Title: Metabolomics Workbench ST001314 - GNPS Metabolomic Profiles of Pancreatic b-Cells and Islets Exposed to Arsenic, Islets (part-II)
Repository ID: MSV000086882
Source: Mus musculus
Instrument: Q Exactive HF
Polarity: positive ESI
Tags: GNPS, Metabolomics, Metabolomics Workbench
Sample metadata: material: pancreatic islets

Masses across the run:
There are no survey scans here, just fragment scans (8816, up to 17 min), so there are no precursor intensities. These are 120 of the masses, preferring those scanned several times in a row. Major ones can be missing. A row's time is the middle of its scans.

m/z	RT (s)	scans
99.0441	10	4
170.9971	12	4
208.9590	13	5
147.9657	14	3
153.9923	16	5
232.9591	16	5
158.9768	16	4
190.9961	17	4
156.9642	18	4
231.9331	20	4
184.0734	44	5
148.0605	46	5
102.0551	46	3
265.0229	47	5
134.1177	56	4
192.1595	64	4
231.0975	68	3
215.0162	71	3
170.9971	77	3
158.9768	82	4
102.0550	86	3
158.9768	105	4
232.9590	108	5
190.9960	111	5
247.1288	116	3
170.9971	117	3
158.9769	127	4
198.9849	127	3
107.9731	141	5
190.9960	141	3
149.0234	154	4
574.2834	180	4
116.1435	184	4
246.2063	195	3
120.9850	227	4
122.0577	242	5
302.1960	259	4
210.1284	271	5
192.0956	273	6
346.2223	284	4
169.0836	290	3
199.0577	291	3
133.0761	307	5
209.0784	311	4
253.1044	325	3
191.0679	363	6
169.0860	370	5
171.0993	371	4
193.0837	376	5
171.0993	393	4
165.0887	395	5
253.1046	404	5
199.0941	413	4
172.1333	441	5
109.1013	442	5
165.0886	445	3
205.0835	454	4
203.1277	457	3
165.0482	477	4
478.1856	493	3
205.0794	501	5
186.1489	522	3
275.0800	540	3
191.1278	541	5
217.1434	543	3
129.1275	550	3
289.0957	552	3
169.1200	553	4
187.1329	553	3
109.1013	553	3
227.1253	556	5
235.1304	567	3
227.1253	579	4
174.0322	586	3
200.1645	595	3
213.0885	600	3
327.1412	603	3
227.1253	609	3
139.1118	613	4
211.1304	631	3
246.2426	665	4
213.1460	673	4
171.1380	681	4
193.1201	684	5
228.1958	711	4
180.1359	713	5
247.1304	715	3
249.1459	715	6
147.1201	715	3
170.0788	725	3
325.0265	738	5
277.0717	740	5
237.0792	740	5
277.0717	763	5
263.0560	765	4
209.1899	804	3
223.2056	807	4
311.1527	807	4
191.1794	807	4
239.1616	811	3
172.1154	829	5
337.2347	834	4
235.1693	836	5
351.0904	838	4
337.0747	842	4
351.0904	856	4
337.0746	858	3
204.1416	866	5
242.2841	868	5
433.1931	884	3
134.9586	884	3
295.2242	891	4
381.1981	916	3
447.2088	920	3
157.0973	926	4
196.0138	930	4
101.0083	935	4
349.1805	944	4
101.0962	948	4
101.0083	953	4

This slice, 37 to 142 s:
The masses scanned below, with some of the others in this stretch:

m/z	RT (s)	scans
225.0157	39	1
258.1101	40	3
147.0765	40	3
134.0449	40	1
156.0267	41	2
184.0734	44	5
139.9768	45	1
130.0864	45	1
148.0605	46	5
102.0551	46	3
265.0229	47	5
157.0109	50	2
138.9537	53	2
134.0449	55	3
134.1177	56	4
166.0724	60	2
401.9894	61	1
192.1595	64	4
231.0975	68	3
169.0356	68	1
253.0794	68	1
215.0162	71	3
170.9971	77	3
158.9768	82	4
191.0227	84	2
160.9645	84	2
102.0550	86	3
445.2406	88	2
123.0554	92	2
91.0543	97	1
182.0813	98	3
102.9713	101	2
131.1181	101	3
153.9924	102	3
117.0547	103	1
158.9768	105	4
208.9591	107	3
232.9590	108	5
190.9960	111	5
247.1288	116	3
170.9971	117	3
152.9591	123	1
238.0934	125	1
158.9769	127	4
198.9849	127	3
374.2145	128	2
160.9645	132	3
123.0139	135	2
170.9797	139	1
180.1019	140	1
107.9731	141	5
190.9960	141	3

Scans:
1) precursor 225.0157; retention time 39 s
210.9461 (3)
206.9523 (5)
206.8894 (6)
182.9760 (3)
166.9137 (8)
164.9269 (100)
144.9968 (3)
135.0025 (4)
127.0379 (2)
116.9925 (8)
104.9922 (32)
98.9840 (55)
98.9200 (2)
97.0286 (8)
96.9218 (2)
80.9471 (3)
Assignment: Reads as inorganic or metal-containing ion. Confidence 0.65.

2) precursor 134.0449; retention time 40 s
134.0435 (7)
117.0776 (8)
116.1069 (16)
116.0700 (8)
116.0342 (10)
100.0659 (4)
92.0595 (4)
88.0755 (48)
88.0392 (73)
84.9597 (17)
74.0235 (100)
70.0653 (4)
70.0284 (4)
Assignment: Aspartic acid, NC(CC(=O)O)C(=O)O; C4H7NO4, [M+H]+. No standard was run. Confidence 0.94. Class: Carboxylic acids and derivatives.
Ranked candidates for C4H7NO4 [M+H]+: Aspartic acid, NC(CC(=O)O)C(=O)O (94%); none of these (6%)
Peaks: 134.0435 C4H8NO4+ precursor; 116.0342 C4H6NO3+; 88.0392 C3H6NO2+; 74.0235 C2H4NO2+

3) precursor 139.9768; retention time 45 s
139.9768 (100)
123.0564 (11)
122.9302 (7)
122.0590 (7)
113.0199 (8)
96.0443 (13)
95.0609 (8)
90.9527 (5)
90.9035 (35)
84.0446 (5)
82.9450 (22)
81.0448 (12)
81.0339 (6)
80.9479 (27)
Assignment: Not annotated.

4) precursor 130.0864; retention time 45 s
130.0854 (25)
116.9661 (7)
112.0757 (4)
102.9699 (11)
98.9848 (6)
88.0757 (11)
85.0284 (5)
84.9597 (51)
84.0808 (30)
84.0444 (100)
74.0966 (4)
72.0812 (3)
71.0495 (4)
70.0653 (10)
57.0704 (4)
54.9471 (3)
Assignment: Composition C6H12NO2+; not identified further. Confidence 0.94.
Peaks: 130.0854 C6H12NO2+ precursor; 112.0757 C6H10NO+; 88.0757 C4H10NO+; 85.0284 C4H5O2+; 84.0808 C5H10N+; 84.0444 C4H6NO+; 70.0653 C4H8N+

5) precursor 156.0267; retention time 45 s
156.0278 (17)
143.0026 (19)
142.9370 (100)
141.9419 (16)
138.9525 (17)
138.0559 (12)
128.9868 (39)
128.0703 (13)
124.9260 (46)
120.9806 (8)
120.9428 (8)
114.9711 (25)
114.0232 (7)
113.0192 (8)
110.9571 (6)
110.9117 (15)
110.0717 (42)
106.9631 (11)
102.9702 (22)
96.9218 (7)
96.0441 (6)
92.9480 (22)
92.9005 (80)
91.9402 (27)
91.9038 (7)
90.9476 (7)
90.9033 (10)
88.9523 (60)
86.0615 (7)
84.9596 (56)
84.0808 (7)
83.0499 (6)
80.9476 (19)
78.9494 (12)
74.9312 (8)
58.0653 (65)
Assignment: Comes out with scan 2, and together they fit one molecule, C4H7NO4, as [M+H]+ there and [M+Na]+ here. From this scan alone: Reads as inorganic or metal-containing ion. Confidence 0.80.

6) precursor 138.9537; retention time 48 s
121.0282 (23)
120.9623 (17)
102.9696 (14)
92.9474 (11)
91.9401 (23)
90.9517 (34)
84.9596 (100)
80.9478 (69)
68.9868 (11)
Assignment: Reads as inorganic or metal-containing ion. Confidence 0.80.

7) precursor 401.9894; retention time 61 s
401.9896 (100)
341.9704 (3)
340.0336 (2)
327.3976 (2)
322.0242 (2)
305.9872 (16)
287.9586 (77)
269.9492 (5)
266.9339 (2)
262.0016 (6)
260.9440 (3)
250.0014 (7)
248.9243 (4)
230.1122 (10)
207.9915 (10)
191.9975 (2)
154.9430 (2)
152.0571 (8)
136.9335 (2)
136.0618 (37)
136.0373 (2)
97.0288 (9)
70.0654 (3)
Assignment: Unknown.

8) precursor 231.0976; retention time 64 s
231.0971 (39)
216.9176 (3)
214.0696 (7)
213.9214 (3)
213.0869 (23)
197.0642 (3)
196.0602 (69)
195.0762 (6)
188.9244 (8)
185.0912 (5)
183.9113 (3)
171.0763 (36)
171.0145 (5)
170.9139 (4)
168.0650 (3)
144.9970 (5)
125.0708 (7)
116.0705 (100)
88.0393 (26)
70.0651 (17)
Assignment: Likely Aspartyl-proline, NC(CC(=O)O)C(=O)N1CCCC1C(=O)O or a close isomer (C9H14N2O5, [M+H]+). Confidence 0.71. Class: Carboxylic acids and derivatives.
Peaks: 231.0971 C9H15N2O5+ precursor; 213.0869 C9H13N2O4+; 196.0602 C9H10NO4+; 195.0762 C9H11N2O3+; 185.0912 C8H13N2O3+; 171.0763 C7H11N2O3+; 125.0708 C6H9N2O+; 116.0705 C5H10NO2+; 88.0393 C3H6NO2+; 70.0651 C4H8N+

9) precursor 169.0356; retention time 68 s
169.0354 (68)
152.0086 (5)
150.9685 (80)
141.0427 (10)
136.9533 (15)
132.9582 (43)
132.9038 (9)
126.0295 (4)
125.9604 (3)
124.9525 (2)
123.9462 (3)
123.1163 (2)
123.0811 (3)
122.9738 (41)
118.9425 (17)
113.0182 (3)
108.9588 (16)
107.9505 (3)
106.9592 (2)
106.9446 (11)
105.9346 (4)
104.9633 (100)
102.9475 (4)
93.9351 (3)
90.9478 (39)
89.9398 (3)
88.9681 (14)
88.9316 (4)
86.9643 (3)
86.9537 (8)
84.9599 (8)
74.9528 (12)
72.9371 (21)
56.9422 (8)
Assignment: Reads as inorganic or metal-containing ion. Confidence 0.80.

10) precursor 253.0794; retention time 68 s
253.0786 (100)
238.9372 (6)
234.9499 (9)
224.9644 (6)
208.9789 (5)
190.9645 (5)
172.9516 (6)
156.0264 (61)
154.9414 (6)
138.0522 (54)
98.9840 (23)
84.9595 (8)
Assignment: Comes out with scan 8, and the two masses fit one molecule, C9H14N2O5, as [M+H]+ there and [M+Na]+ here. So this ion is probably C9H14N2NaO5+.
Ranked candidates for C9H14N2O5 [M+Na]+: Aspartyl-proline, NC(CC(=O)O)C(=O)N1CCCC1C(=O)O (24%); H-Pro-Asp-OH, O=C(O)CC(NC(=O)C1CCCN1)C(=O)O (4%); none of these (72%)
Peaks: 253.0786 C9H14N2NaO5+ precursor; 156.0264 C4H7NNaO4+; 138.0522 C5H9NNaO2+

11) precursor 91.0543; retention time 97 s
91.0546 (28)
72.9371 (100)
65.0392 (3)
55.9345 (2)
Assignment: Composition C7H7+; not identified further. May be an in-source fragment. Some main peaks are unassigned, so the spectrum may be mixed.

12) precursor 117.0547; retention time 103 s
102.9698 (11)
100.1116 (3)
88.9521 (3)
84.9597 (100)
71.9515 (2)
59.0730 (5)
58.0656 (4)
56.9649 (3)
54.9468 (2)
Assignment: Best ion formula, uncertain: C5H9O3+. The call may need more than this one scan. Some main peaks are unassigned, so the spectrum may be mixed.

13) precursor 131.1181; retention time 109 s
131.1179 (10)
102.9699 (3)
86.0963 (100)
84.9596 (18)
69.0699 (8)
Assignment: Composition C6H15N2O+; not identified further. Confidence 1.00. Class: Carboxylic acids and derivatives. May be an in-source fragment.
Peaks: 131.1179 C6H15N2O+ precursor; 86.0963 C5H12N+; 69.0699 C5H9+

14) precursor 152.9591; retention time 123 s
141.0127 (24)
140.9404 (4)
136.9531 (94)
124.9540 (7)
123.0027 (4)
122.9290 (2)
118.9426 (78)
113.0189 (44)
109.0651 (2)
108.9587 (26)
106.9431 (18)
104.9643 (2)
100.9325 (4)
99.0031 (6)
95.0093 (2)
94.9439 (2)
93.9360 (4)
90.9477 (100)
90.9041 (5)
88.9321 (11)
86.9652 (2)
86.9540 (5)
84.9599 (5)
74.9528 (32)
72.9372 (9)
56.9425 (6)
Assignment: Reads as inorganic or metal-containing ion. Confidence 0.80.

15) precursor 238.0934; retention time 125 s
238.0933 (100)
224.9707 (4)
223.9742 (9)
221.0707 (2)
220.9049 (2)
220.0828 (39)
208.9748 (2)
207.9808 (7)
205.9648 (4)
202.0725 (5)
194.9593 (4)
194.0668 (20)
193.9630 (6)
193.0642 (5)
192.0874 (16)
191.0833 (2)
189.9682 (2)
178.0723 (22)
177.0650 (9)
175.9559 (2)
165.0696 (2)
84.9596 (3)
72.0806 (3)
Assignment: Likely formula C9H11N5O3 ([M+H]+, ion C9H12N5O3+). Confidence 0.99. Class: Pteridines and derivatives.
Ranked candidates for C9H11N5O3 [M+H]+: 7-[(1R,2S)-1,2-dihydroxypropyl]-2-imino-4aH-pteridin-4-one, CC(O)C(O)C1=NC2=NC(=N)NC(=O)C2N=C1 (21%); Biopterin, CC(O)C(O)c1cnc2[nH]c(=N)nc(O)c2n1 (21%); none of these (58%)
Peaks: 238.0933 C9H12N5O3+ precursor; 220.0828 C9H10N5O2+; 202.0725 C9H8N5O+; 194.0668 C7H8N5O2+; 192.0874 C8H10N5O+; 178.0723 C7H8N5O+

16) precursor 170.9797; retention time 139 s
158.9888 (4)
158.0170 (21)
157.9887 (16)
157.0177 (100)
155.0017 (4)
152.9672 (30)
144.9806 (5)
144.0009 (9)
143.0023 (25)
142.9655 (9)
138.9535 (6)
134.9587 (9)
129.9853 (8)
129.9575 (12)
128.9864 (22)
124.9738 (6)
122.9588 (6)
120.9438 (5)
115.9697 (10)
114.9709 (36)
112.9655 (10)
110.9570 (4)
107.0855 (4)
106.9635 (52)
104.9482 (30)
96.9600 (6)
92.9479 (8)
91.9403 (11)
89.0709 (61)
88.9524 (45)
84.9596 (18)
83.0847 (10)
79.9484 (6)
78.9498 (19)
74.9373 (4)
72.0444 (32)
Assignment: Reads as inorganic or metal-containing ion. Confidence 0.80.

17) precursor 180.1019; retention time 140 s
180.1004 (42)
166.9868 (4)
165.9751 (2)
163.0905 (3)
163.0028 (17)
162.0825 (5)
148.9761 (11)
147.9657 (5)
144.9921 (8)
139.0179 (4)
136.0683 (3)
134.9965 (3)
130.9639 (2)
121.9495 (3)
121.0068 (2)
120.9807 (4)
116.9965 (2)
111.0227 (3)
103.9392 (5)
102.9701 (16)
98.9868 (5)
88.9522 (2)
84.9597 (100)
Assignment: Best ion formula, uncertain: C10H14NO2+. Another ion of the same compound would help confirm this. Some main peaks are unassigned, so the spectrum may be mixed.

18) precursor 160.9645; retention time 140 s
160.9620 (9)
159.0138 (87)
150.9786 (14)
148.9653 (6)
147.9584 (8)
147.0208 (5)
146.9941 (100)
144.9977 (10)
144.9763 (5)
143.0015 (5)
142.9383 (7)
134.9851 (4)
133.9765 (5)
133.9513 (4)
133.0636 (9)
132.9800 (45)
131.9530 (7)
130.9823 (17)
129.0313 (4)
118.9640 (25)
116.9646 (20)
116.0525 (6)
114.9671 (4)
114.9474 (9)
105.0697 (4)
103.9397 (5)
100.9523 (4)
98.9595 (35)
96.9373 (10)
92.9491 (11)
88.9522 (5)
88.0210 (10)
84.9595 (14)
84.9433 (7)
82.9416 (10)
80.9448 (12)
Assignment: Reads as inorganic or metal-containing ion. Confidence 0.80.

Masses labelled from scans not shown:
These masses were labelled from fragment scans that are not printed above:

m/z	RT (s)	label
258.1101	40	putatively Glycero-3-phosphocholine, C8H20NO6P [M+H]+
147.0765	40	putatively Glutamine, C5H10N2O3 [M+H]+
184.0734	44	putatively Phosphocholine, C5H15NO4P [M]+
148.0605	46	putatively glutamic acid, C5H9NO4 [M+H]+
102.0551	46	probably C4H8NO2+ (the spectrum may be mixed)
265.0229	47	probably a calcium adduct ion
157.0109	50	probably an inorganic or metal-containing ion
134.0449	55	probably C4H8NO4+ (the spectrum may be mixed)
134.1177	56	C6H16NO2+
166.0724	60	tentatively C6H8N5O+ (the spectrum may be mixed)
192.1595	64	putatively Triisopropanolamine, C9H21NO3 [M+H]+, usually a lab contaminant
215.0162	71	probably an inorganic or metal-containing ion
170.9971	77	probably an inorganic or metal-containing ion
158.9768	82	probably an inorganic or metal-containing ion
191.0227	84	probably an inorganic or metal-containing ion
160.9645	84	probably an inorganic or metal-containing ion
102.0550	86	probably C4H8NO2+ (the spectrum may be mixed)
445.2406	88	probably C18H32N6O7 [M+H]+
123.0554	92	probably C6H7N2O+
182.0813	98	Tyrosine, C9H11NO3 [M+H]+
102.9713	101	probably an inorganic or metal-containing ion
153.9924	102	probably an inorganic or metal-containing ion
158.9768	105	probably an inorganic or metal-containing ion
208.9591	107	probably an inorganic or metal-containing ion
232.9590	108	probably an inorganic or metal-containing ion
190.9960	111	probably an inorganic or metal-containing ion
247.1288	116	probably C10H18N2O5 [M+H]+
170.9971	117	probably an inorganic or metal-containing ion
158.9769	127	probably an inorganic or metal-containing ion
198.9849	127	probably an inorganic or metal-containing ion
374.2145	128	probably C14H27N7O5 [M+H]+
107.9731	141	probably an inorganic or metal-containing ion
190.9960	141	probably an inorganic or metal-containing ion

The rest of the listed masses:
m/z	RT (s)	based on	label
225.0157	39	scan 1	probably an inorganic or metal-containing ion
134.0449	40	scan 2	Aspartic acid, C4H7NO4 [M+H]+
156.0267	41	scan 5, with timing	probably [M+Na]+ of the molecule that gives 134.0449 (Aspartic acid)
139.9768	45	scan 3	unlabelled
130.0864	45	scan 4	C6H12NO2+
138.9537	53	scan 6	probably an inorganic or metal-containing ion
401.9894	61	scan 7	unlabelled
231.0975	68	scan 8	likely Aspartyl-proline or an isomer, C9H14N2O5 [M+H]+
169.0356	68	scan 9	probably an inorganic or metal-containing ion
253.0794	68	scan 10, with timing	probably [M+Na]+ of the molecule that gives 231.0975 (likely Aspartyl-proline or an isomer)
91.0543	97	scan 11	probably C7H7+ (the spectrum may be mixed)
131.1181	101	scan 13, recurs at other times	C6H15N2O+ (perhaps background, or a peak's tail)
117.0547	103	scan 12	tentatively C5H9O3+ (the spectrum may be mixed)
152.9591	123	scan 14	probably an inorganic or metal-containing ion
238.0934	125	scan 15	probably C9H11N5O3 [M+H]+
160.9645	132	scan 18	probably an inorganic or metal-containing ion
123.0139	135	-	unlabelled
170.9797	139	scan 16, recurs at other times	probably an inorganic or metal-containing ion (perhaps background, or a peak's tail)
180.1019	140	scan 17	tentatively C10H14NO2+ (the spectrum may be mixed)

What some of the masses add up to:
- At 40 s, 2 masses probably come from one molecule, Aspartic acid (C4H7NO4): 134.0449 [M+H]+ and 156.0267 [M+Na]+.
- At 68 s, 2 masses probably come from one molecule, likely Aspartyl-proline or an isomer (C9H14N2O5): 231.0975 [M+H]+ and 253.0794 [M+Na]+.